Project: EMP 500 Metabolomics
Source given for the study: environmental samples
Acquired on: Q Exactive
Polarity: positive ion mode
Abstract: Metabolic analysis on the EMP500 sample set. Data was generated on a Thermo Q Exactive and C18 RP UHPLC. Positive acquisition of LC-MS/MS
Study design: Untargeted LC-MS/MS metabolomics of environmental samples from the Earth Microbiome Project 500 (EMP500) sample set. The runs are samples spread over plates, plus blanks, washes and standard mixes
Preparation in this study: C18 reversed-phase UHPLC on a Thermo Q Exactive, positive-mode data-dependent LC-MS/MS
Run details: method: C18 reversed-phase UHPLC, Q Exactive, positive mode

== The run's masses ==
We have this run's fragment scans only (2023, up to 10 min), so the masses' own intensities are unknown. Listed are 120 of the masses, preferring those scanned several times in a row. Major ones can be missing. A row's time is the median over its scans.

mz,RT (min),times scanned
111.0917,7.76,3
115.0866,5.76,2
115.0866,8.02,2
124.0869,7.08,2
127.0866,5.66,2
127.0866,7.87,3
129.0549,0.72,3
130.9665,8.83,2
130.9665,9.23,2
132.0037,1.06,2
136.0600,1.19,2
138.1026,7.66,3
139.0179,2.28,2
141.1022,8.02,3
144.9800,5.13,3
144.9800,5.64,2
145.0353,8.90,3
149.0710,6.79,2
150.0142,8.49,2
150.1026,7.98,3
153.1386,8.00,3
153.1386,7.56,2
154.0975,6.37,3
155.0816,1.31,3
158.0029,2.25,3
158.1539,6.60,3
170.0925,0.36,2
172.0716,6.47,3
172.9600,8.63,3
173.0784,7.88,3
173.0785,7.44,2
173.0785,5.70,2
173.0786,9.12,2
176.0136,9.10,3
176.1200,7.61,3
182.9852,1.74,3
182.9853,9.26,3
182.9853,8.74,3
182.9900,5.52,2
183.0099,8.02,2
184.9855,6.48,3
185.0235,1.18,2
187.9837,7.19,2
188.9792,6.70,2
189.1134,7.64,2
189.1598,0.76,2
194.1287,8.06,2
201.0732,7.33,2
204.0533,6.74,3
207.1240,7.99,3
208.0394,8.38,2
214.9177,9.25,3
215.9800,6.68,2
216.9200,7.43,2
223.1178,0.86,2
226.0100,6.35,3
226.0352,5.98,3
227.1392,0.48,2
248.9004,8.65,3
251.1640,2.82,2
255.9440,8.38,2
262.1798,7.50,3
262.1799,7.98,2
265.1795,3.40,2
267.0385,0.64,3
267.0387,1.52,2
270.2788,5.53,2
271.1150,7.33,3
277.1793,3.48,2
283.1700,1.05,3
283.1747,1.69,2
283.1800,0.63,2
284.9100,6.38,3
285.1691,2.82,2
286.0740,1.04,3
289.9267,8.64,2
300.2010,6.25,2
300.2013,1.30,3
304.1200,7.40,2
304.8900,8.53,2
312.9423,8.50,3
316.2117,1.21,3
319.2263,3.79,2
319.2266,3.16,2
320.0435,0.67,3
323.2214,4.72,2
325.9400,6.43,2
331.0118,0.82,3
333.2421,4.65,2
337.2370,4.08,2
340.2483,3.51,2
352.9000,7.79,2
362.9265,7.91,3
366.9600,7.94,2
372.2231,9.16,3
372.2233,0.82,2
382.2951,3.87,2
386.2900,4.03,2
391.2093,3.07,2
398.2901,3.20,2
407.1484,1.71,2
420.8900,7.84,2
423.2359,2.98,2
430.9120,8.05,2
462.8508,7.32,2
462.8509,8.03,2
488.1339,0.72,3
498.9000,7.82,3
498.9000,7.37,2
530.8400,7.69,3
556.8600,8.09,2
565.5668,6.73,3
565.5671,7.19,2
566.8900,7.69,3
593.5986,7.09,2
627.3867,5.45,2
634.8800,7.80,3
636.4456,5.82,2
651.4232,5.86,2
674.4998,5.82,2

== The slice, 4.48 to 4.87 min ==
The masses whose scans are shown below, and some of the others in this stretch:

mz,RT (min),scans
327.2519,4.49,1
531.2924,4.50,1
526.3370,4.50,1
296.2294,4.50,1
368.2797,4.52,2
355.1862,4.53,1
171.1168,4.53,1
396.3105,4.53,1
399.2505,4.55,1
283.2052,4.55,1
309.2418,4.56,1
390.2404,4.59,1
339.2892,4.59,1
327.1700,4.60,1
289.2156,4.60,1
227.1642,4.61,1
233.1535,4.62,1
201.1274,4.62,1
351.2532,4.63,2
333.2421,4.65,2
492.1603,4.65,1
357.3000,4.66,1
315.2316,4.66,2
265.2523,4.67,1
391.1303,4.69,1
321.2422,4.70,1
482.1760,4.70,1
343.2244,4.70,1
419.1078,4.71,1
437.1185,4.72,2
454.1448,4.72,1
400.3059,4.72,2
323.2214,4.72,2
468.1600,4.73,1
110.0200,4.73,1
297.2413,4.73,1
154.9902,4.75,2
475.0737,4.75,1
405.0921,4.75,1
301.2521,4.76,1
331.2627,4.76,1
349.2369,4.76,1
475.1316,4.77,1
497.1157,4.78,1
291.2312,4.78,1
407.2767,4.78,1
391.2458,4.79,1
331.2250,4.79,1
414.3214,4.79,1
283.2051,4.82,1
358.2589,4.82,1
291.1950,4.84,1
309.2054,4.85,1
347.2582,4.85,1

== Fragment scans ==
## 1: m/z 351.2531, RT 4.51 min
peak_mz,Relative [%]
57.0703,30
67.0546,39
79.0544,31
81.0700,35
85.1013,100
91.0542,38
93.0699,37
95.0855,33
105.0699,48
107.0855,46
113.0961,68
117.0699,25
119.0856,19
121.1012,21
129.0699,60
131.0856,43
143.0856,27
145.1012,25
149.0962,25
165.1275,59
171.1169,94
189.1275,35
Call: Ion C21H35O4+, likely [M+H]+ of C21H34O4; structure open.
Candidates for C21H34O4 [M+H]+, with the chance of each:
- 7-[2-oxo-5-(3-oxonon-1-enyl)cyclopentyl]heptanoic acid, CCCCCCC(=O)C=CC1CCC(=O)C1CCCCCCC(=O)O, p=0.16
- CCCCCC(=O)C=CC1CCC(O)C1CC=CCCCC(=O)OC, p=0.11
- other, p=0.73
Assigned peaks:
- 189.1275 C13H17O+ loss of C8H18O3
- 171.1169 C13H15+
- 165.1275 C11H17O+ loss of C10H18O3
- 149.0962 C10H13O+
- 145.1012 C11H13+
- 143.0856 C11H11+
- 131.0856 C10H11+
- 129.0699 C10H9+
- 121.1012 C9H13+
- 119.0856 C9H11+
- 117.0699 C9H9+
- 113.0961 C7H13O+
- 107.0855 C8H11+
- 105.0699 C8H9+
- 95.0855 C7H11+
- 93.0699 C7H9+
- 91.0542 C7H7+
- 85.1013 C6H13+
- 81.0700 C6H9+
- 79.0544 C6H7+
- 67.0546 C5H7+
- 57.0703 C4H9+

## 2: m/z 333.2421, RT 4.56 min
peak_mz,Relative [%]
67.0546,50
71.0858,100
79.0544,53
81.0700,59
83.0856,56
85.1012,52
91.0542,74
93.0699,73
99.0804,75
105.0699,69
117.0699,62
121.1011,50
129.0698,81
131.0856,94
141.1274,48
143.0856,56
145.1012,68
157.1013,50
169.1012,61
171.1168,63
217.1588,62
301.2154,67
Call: Appears at about the same time as scan 1, and together they fit one molecule, C21H34O4, as [M+H]+ there and [M+H-H2O]+ here. That would make the ion C21H33O3+.
Assigned peaks:
- 301.2154 C20H29O2+ loss of CH4O
- 217.1588 C15H21O+ loss of C6H12O2
- 171.1168 C13H15+ loss of C8H18O3
- 169.1012 C13H13+
- 157.1013 C12H13+ loss of C9H20O3
- 145.1012 C11H13+ loss of C10H20O3
- 143.0856 C11H11+ loss of C10H22O3
- 141.1274 C9H17O+ loss of C12H16O2
- 131.0856 C10H11+
- 129.0698 C10H9+
- 121.1011 C9H13+
- 117.0699 C9H9+
- 105.0699 C8H9+
- 99.0804 C6H11O+
- 93.0699 C7H9+
- 91.0542 C7H7+
- 85.1012 C6H13+
- 83.0856 C6H11+
- 81.0700 C6H9+
- 79.0544 C6H7+
- 71.0858 C5H11+
- 67.0546 C5H7+

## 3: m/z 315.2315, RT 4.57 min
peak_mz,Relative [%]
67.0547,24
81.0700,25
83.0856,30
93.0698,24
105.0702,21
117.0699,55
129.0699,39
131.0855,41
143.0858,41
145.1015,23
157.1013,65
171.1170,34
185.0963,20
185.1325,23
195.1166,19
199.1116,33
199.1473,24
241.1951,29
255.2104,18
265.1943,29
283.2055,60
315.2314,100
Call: Appears at about the same time as scan 1, and the two masses fit one molecule, C21H34O4, as [M+H]+ there and [M+H-2H2O]+ here. The ion is then C21H31O2+.
Assigned peaks:
- 315.2314 precursor
- 283.2055 C20H27O+ loss of CH4O
- 265.1943 C20H25+
- 255.2104 C19H27+ loss of C2H4O2
- 241.1951 C18H25+ loss of C3H6O2
- 199.1473 C15H19+ loss of C6H12O2
- 199.1116 C14H15O+ loss of C7H16O
- 185.1325 C14H17+ loss of C7H14O2
- 185.0963 C13H13O+ loss of C8H18O
- 171.1170 C13H15+ loss of C8H16O2
- 157.1013 C12H13+ loss of C9H18O2
- 145.1015 C11H13+ loss of C10H18O2
- 143.0858 C11H11+ loss of C10H20O2
- 131.0855 C10H11+ loss of C11H20O2
- 129.0699 C10H9+ loss of C11H22O2
- 117.0699 C9H9+ loss of C12H22O2
- 105.0702 C8H9+
- 93.0698 C7H9+
- 83.0856 C6H11+
- 81.0700 C6H9+
- 67.0547 C5H7+

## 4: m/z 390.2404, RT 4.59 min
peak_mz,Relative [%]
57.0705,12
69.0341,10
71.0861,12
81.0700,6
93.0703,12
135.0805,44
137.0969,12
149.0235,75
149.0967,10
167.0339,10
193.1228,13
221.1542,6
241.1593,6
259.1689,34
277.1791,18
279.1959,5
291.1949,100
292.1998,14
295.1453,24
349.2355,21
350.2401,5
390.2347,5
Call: Ion formula probably C26H32NO2+. This scan alone may not settle the call. Much of the strong signal is not assigned to this ion.

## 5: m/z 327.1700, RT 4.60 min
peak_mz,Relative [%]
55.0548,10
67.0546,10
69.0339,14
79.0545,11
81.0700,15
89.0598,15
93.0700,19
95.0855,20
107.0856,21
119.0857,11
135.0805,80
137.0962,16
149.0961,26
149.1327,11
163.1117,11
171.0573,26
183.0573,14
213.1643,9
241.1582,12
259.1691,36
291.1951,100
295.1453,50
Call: Ion formula probably C19H23N2O3+. The call may need more than this one scan.
Assigned peaks:
- 295.1453 C18H19N2O2+ loss of CH4O
- 259.1691 C17H23O2+ loss of C2N2O
- 241.1582 C17H21O+ loss of C2H2N2O2
- 213.1643 C16H21+ loss of C3H2N2O3
- 163.1117 C11H15O+ loss of C8H8N2O2
- 149.1327 C11H17+ loss of C8H6N2O3
- 149.0961 C10H13O+ loss of C9H10N2O2
- 137.0962 C9H13O+ loss of C10H10N2O2
- 135.0805 C9H11O+ loss of C10H12N2O2
- 119.0857 C9H11+
- 107.0856 C8H11+
- 95.0855 C7H11+
- 93.0700 C7H9+
- 81.0700 C6H9+
- 79.0545 C6H7+
- 69.0339 C4H5O+
- 67.0546 C5H7+
- 55.0548 C4H7+

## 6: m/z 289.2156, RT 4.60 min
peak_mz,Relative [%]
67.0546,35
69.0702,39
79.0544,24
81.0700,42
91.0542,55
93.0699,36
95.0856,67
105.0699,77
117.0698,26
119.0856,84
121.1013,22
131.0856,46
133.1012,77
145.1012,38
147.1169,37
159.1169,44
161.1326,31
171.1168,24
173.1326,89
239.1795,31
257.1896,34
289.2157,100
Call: Ion formula C19H29O2+; adduct and structure open.
Assigned peaks:
- 289.2157 precursor
- 257.1896 C18H25O+ loss of CH4O
- 239.1795 C18H23+
- 173.1326 C13H17+ loss of C6H12O2
- 171.1168 C13H15+ loss of C6H14O2
- 161.1326 C12H17+ loss of C7H12O2
- 159.1169 C12H15+ loss of C7H14O2
- 147.1169 C11H15+ loss of C8H14O2
- 145.1012 C11H13+ loss of C8H16O2
- 133.1012 C10H13+ loss of C9H16O2
- 131.0856 C10H11+ loss of C9H18O2
- 121.1013 C9H13+ loss of C10H16O2
- 119.0856 C9H11+ loss of C10H18O2
- 117.0698 C9H9+ loss of C10H20O2
- 105.0699 C8H9+ loss of C11H20O2
- 95.0856 C7H11+ loss of C12H18O2
- 93.0699 C7H9+ loss of C12H20O2
- 91.0542 C7H7+ loss of C12H22O2
- 81.0700 C6H9+
- 79.0544 C6H7+
- 69.0702 C5H9+
- 67.0546 C5H7+

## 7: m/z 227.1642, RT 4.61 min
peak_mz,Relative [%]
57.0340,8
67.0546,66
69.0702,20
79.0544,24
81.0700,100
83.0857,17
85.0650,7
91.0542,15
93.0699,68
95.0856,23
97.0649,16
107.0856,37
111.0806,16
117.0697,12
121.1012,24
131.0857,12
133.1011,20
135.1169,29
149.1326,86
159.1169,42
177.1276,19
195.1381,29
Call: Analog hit: Dodecanedioic acid | O=C(O)CCCCCCCCCCC(=O)O | [M+H-H2O]+ | delta +14.0157 | +CH2. Ion formula C13H23O3+. The scaffold is a hypothesis.
Assigned peaks:
- 159.1169 C12H15+
- 149.1326 C11H17+ loss of C2H6O3
- 135.1169 C10H15+ loss of C3H8O3
- 133.1011 C10H13+
- 131.0857 C10H11+
- 121.1012 C9H13+ loss of C4H10O3
- 117.0697 C9H9+
- 111.0806 C7H11O+ loss of C6H12O2
- 107.0856 C8H11+ loss of C5H12O3
- 97.0649 C6H9O+ loss of C7H14O2
- 95.0856 C7H11+ loss of C6H12O3
- 93.0699 C7H9+ loss of C6H14O3
- 91.0542 C7H7+
- 85.0650 C5H9O+ loss of C8H14O2
- 83.0857 C6H11+ loss of C7H12O3
- 81.0700 C6H9+ loss of C7H14O3
- 79.0544 C6H7+ loss of C7H16O3
- 69.0702 C5H9+ loss of C8H14O3
- 67.0546 C5H7+ loss of C8H16O3
- 57.0340 C3H5O+ loss of C10H18O2

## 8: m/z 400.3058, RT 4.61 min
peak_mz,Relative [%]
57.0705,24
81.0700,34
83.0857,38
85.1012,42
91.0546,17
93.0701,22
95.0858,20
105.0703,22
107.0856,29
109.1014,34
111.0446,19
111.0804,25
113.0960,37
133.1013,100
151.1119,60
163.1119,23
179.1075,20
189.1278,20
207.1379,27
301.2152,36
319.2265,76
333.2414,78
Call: Ion formula probably C22H42NO5+.
Assigned peaks:
- 333.2414 C21H33O3+
- 319.2265 C20H31O3+
- 301.2152 C20H29O2+
- 207.1379 C13H19O2+
- 189.1278 C13H17O+
- 179.1075 C11H15O2+
- 163.1119 C11H15O+
- 151.1119 C10H15O+
- 133.1013 C10H13+
- 113.0960 C7H13O+
- 111.0804 C7H11O+
- 111.0446 C6H7O2+
- 109.1014 C8H13+
- 107.0856 C8H11+
- 105.0703 C8H9+
- 95.0858 C7H11+
- 93.0701 C7H9+
- 91.0546 C7H7+
- 85.1012 C6H13+
- 83.0857 C6H11+
- 81.0700 C6H9+
- 57.0705 C4H9+

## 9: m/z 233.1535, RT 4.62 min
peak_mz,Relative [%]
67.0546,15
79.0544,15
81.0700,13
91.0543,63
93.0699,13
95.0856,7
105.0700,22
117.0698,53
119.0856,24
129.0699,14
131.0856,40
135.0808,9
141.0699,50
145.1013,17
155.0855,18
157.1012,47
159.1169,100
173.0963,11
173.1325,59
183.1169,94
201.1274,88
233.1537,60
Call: Ion formula C15H21O2+; adduct and structure open.
Assigned peaks:
- 233.1537 precursor
- 201.1274 C14H17O+ loss of CH4O
- 183.1169 C14H15+
- 173.1325 C13H17+ loss of C2H4O2
- 173.0963 C12H13O+ loss of C3H8O
- 159.1169 C12H15+ loss of C3H6O2
- 157.1012 C12H13+ loss of C3H8O2
- 155.0855 C12H11+
- 145.1013 C11H13+ loss of C4H8O2
- 135.0808 C9H11O+ loss of C6H10O
- 131.0856 C10H11+ loss of C5H10O2
- 129.0699 C10H9+ loss of C5H12O2
- 119.0856 C9H11+ loss of C6H10O2
- 117.0698 C9H9+ loss of C6H12O2
- 105.0700 C8H9+ loss of C7H12O2
- 95.0856 C7H11+ loss of C8H10O2
- 93.0699 C7H9+ loss of C8H12O2
- 91.0543 C7H7+ loss of C8H14O2
- 81.0700 C6H9+ loss of C9H12O2
- 79.0544 C6H7+ loss of C9H14O2
- 67.0546 C5H7+ loss of C10H14O2

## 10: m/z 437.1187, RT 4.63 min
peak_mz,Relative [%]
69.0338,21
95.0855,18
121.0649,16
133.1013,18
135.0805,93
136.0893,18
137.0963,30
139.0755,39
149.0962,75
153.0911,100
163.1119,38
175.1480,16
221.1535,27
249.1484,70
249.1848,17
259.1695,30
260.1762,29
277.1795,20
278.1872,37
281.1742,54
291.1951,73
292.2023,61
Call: By mass alone: 133.1013 C10H13+, 95.0855 C7H11+.

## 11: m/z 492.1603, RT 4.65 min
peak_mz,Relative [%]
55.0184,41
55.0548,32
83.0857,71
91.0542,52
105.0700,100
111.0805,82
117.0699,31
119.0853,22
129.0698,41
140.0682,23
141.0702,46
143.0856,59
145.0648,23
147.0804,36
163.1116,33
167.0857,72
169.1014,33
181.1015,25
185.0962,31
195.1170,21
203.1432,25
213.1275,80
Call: By mass alone: 169.1014 C13H13+, 143.0856 C11H11+, 141.0702 C11H9+, 129.0698 C10H9+, 119.0853 C9H11+, 117.0699 C9H9+, 105.0700 C8H9+, 91.0542 C7H7+, 83.0857 C6H11+, 55.0548 C4H7+, 55.0184 C3H3O+. Possible markers: 91.0542 (benzyl or tropylium).

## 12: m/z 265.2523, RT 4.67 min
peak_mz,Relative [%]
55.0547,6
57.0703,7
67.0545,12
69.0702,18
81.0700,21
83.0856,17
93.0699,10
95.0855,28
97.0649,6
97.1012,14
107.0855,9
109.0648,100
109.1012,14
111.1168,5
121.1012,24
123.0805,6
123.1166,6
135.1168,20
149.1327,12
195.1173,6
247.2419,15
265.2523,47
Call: Ion formula C18H33O+; adduct and structure open. Class: Fatty Acyls.
Assigned peaks:
- 265.2523 precursor
- 247.2419 C18H31+ loss of H2O
- 149.1327 C11H17+ loss of C7H16O
- 135.1168 C10H15+ loss of C8H18O
- 123.1166 C9H15+ loss of C9H18O
- 123.0805 C8H11O+ loss of C10H22
- 121.1012 C9H13+ loss of C9H20O
- 111.1168 C8H15+ loss of C10H18O
- 109.1012 C8H13+ loss of C10H20O
- 109.0648 C7H9O+ loss of C11H24
- 107.0855 C8H11+ loss of C10H22O
- 97.1012 C7H13+ loss of C11H20O
- 97.0649 C6H9O+ loss of C12H24
- 95.0855 C7H11+ loss of C11H22O
- 93.0699 C7H9+ loss of C11H24O
- 83.0856 C6H11+ loss of C12H22O
- 81.0700 C6H9+ loss of C12H24O
- 69.0702 C5H9+ loss of C13H24O
- 67.0545 C5H7+ loss of C13H26O
- 57.0703 C4H9+
- 55.0547 C4H7+

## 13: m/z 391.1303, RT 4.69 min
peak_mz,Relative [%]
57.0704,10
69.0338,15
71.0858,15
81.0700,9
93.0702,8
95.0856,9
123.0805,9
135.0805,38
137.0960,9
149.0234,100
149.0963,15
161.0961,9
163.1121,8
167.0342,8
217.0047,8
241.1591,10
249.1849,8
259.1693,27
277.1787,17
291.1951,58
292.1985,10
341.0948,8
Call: By mass alone: 95.0856 C7H11+, 93.0702 C7H9+, 81.0700 C6H9+, 71.0858 C5H11+, 57.0704 C4H9+.

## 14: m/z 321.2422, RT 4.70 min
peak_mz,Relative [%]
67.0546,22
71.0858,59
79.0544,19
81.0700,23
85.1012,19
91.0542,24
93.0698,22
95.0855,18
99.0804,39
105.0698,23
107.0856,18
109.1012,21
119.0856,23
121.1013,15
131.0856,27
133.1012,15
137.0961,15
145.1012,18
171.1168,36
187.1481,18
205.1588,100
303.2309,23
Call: Level 3: related to FA 18:3;O, with +C2H2 (+26.0157 Da). Ion C20H33O3+, neutral C20H32O3. The scaffold is a hypothesis.
Assigned peaks:
- 303.2309 C20H31O2+ loss of H2O
- 205.1588 C14H21O+ loss of C6H12O2
- 187.1481 C14H19+ loss of C6H14O3
- 171.1168 C13H15+
- 145.1012 C11H13+ loss of C9H20O3
- 137.0961 C9H13O+ loss of C11H20O2
- 133.1012 C10H13+ loss of C10H20O3
- 131.0856 C10H11+ loss of C10H22O3
- 121.1013 C9H13+
- 119.0856 C9H11+
- 109.1012 C8H13+
- 107.0856 C8H11+
- 105.0698 C8H9+
- 99.0804 C6H11O+
- 95.0855 C7H11+
- 93.0698 C7H9+
- 91.0542 C7H7+
- 81.0700 C6H9+
- 79.0544 C6H7+
- 71.0858 C5H11+
- 67.0546 C5H7+

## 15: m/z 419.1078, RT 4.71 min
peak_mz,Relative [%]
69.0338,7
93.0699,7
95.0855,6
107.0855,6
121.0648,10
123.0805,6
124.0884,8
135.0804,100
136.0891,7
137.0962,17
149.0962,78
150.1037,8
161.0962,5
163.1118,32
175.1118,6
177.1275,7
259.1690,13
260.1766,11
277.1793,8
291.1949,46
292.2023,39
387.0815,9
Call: By mass alone: 107.0855 C8H11+, 95.0855 C7H11+, 93.0699 C7H9+.

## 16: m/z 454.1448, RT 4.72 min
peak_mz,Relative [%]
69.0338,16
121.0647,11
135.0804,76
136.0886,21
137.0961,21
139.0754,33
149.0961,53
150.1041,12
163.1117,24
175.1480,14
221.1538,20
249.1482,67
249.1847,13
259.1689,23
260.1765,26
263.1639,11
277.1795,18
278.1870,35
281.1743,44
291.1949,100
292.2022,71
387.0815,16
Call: Unknown.

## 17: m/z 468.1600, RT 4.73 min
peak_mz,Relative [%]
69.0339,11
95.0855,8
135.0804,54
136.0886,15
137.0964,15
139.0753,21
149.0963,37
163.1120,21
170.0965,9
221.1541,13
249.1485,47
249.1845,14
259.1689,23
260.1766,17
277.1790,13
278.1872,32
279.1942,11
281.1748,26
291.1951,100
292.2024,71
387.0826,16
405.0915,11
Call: By mass alone: 170.0965 C12H12N+, 95.0855 C7H11+, 69.0339 C4H5O+. Tentative formulas, best first: C20H26N3O10+, score 0.16.

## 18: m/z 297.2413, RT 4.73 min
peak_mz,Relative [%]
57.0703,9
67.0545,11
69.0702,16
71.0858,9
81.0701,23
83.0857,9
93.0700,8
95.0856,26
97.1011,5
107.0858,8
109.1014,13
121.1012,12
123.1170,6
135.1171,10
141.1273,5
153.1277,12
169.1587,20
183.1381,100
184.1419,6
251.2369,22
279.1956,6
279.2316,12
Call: Ion formula C18H33O3+; adduct and structure open.
Assigned peaks:
- 279.2316 C18H31O2+ loss of H2O
- 251.2369 C17H31O+ loss of CH2O2
- 183.1381 C11H19O2+ loss of C7H14O
- 169.1587 C11H21O+ loss of C7H12O2
- 153.1277 C10H17O+ loss of C8H16O2
- 141.1273 C9H17O+ loss of C9H16O2
- 135.1171 C10H15+ loss of C8H18O3
- 123.1170 C9H15+ loss of C9H18O3
- 121.1012 C9H13+ loss of C9H20O3
- 109.1014 C8H13+ loss of C10H20O3
- 107.0858 C8H11+ loss of C10H22O3
- 97.1011 C7H13+
- 95.0856 C7H11+
- 93.0700 C7H9+
- 83.0857 C6H11+
- 81.0701 C6H9+
- 71.0858 C5H11+
- 69.0702 C5H9+
- 67.0545 C5H7+
- 57.0703 C4H9+

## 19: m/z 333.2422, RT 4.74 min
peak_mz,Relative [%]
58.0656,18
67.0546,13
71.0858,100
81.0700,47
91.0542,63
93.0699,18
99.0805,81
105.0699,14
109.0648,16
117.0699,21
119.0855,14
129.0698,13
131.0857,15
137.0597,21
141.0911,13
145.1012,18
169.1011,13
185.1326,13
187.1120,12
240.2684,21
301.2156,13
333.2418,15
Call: This mass peaks at the same time as that of scan 1, and together they fit one molecule, C21H34O4, as [M+H]+ there and [M+H-H2O]+ here. The ion is then C21H33O3+.
Assigned peaks:
- 333.2418 precursor
- 301.2156 C20H29O2+ loss of CH4O
- 187.1120 C13H15O+ loss of C8H18O2
- 185.1326 C14H17+ loss of C7H16O3
- 169.1011 C13H13+
- 145.1012 C11H13+ loss of C10H20O3
- 141.0911 C8H13O2+ loss of C13H20O
- 137.0597 C8H9O2+ loss of C13H24O
- 131.0857 C10H11+
- 129.0698 C10H9+
- 119.0855 C9H11+
- 117.0699 C9H9+
- 109.0648 C7H9O+
- 105.0699 C8H9+
- 99.0805 C6H11O+
- 93.0699 C7H9+
- 91.0542 C7H7+
- 81.0700 C6H9+
- 71.0858 C5H11+
- 67.0546 C5H7+

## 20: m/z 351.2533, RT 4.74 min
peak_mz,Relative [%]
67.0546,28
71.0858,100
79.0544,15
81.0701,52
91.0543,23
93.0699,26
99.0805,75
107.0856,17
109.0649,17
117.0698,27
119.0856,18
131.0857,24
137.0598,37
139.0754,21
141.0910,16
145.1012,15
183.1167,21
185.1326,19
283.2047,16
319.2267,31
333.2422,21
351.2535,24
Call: Ion C21H35O4+, likely [M+H]+ of C21H34O4; structure open.
Assigned peaks:
- 351.2535 precursor
- 333.2422 C21H33O3+ loss of H2O
- 319.2267 C20H31O3+ loss of CH4O
- 283.2047 C20H27O+
- 185.1326 C14H17+
- 183.1167 C14H15+
- 145.1012 C11H13+
- 141.0910 C8H13O2+
- 139.0754 C8H11O2+
- 137.0598 C8H9O2+
- 131.0857 C10H11+
- 119.0856 C9H11+
- 117.0698 C9H9+
- 109.0649 C7H9O+
- 107.0856 C8H11+
- 99.0805 C6H11O+
- 93.0699 C7H9+
- 91.0543 C7H7+
- 81.0701 C6H9+
- 79.0544 C6H7+
- 71.0858 C5H11+
- 67.0546 C5H7+

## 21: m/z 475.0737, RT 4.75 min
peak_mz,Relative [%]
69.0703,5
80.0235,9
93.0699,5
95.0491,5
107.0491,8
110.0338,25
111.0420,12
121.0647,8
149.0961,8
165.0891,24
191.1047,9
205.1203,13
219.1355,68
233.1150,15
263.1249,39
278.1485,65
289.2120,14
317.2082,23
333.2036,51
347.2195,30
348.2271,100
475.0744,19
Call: By mass alone: 93.0699 C7H9+, 80.0235 C3H2N3+.

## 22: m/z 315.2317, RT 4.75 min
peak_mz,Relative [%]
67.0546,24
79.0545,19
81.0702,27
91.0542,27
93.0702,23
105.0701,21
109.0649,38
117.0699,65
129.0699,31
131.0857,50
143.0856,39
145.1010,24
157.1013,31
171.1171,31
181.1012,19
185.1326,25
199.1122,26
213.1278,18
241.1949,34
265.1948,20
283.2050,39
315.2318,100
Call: This mass peaks at the same time as that of scan 1, and the two masses fit one molecule, C21H34O4, as [M+H]+ there and [M+H-2H2O]+ here. Without that clue: Tentatively the lipid FA 20:5;O methyl ester (C21H32O3, [M+H-H2O]+).
Assigned peaks:
- 315.2318 precursor
- 283.2050 C20H27O+ loss of CH4O
- 265.1948 C20H25+
- 241.1949 C18H25+ loss of C3H6O2
- 213.1278 C15H17O+ loss of C6H14O
- 199.1122 C14H15O+ loss of C7H16O
- 185.1326 C14H17+ loss of C7H14O2
- 171.1171 C13H15+ loss of C8H16O2
- 157.1013 C12H13+ loss of C9H18O2
- 145.1010 C11H13+ loss of C10H18O2
- 143.0856 C11H11+ loss of C10H20O2
- 131.0857 C10H11+ loss of C11H20O2
- 129.0699 C10H9+ loss of C11H22O2
- 117.0699 C9H9+ loss of C12H22O2
- 109.0649 C7H9O+
- 105.0701 C8H9+
- 93.0702 C7H9+
- 91.0542 C7H7+
- 81.0702 C6H9+
- 79.0545 C6H7+
- 67.0546 C5H7+

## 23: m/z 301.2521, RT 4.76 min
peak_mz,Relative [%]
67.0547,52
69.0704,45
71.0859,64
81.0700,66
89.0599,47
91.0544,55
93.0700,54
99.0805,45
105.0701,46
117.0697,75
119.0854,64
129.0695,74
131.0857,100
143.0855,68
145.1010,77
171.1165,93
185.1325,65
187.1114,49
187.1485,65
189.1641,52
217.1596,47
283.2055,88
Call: Ion formula probably C21H33O+.
Assigned peaks:
- 217.1596 C15H21O+ loss of C6H12
- 189.1641 C14H21+ loss of C7H12O
- 187.1485 C14H19+ loss of C7H14O
- 187.1114 C13H15O+ loss of C8H18
- 185.1325 C14H17+ loss of C7H16O
- 171.1165 C13H15+ loss of C8H18O
- 145.1010 C11H13+ loss of C10H20O
- 143.0855 C11H11+ loss of C10H22O
- 131.0857 C10H11+ loss of C11H22O
- 129.0695 C10H9+ loss of C11H24O
- 119.0854 C9H11+ loss of C12H22O
- 117.0697 C9H9+ loss of C12H24O
- 105.0701 C8H9+ loss of C13H24O
- 99.0805 C6H11O+
- 93.0700 C7H9+
- 91.0544 C7H7+
- 81.0700 C6H9+
- 71.0859 C5H11+
- 69.0704 C5H9+
- 67.0547 C5H7+

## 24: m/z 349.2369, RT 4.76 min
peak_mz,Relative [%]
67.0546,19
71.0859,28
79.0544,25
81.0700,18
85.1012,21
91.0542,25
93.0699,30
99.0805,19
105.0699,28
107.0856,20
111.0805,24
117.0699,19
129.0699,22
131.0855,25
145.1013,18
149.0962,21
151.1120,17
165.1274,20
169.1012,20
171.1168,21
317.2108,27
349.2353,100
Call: Ion C21H33O4+, likely [M+H]+ of C21H32O4; structure open.
Assigned peaks:
- 349.2353 precursor
- 317.2108 C20H29O3+ loss of CH4O
- 171.1168 C13H15+ loss of C8H18O4
- 169.1012 C13H13+
- 165.1274 C11H17O+ loss of C10H16O3
- 151.1120 C10H15O+ loss of C11H18O3
- 149.0962 C10H13O+
- 145.1013 C11H13+
- 131.0855 C10H11+
- 129.0699 C10H9+
- 117.0699 C9H9+
- 111.0805 C7H11O+
- 107.0856 C8H11+
- 105.0699 C8H9+
- 99.0805 C6H11O+
- 93.0699 C7H9+
- 91.0542 C7H7+
- 85.1012 C6H13+
- 81.0700 C6H9+
- 79.0544 C6H7+
- 71.0859 C5H11+
- 67.0546 C5H7+

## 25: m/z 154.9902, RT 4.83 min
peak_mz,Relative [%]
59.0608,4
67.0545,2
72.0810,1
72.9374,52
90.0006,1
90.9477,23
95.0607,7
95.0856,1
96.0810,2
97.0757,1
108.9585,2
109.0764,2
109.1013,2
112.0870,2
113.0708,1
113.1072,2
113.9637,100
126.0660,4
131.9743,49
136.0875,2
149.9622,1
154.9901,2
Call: Likely inorganic or metal-containing ion.

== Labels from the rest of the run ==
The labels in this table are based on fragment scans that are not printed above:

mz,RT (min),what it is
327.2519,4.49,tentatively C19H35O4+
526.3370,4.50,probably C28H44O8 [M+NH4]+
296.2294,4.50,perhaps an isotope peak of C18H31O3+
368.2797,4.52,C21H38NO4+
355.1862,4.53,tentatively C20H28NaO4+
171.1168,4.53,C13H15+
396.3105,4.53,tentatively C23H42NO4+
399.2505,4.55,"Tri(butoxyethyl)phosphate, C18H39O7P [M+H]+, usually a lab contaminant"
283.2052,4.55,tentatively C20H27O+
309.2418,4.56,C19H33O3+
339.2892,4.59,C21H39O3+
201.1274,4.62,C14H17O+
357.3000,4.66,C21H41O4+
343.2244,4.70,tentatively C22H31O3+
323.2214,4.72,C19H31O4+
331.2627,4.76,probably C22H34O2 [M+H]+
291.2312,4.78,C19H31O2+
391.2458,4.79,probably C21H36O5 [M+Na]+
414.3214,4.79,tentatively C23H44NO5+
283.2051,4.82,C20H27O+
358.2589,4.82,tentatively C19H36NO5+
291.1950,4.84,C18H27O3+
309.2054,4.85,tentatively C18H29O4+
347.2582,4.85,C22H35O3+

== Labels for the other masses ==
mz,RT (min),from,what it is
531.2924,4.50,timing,probably [M+Na]+ of the molecule that gives 526.3370 (C28H44O8)
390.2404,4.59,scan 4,tentatively C26H32NO2+ (the spectrum may be mixed)
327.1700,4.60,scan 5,tentatively C19H23N2O3+
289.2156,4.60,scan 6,C19H29O2+
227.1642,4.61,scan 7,C13H23O3+
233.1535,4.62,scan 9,C15H21O2+
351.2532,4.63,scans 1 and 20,probably C21H34O4 [M+H]+
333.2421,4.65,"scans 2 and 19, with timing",probably [M+H-H2O]+ of the molecule that gives 351.2532 (C21H34O4)
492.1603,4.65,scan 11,unlabelled
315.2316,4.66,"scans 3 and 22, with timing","tentatively FA 20:5;O methyl ester, C21H32O3 [M+H-H2O]+, though it may just be [M+H-2H2O]+ of the molecule that gives 351.2532 (C21H34O4)"
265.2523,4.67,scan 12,C18H33O+
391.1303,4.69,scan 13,unlabelled
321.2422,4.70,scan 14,C20H33O3+
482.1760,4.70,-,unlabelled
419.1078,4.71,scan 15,unlabelled
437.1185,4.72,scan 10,unlabelled
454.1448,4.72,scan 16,unlabelled
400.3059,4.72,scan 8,tentatively C22H42NO5+
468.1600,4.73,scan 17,unlabelled
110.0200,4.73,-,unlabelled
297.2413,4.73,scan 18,C18H33O3+
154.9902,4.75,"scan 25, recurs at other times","probably an inorganic or metal-containing ion (perhaps background, or a peak's tail)"
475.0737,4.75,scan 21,unlabelled
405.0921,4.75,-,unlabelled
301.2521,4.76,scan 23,tentatively C21H33O+
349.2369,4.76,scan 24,probably C21H32O4 [M+H]+
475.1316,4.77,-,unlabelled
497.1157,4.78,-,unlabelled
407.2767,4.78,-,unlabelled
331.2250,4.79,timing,probably [M+H-H2O]+ of the molecule that gives 349.2369 (C21H32O4)

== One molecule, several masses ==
- At 4.50 min, 2 masses probably come from one molecule, C28H44O8: 526.3370 [M+NH4]+ and 531.2924 [M+Na]+.
- At 4.63 min, 2 masses probably come from one molecule, C21H34O4: 351.2532 [M+H]+ and 333.2421 [M+H-H2O]+.
- At 4.76 min, 2 masses probably come from one molecule, C21H32O4: 349.2369 [M+H]+ and 331.2250 [M+H-H2O]+.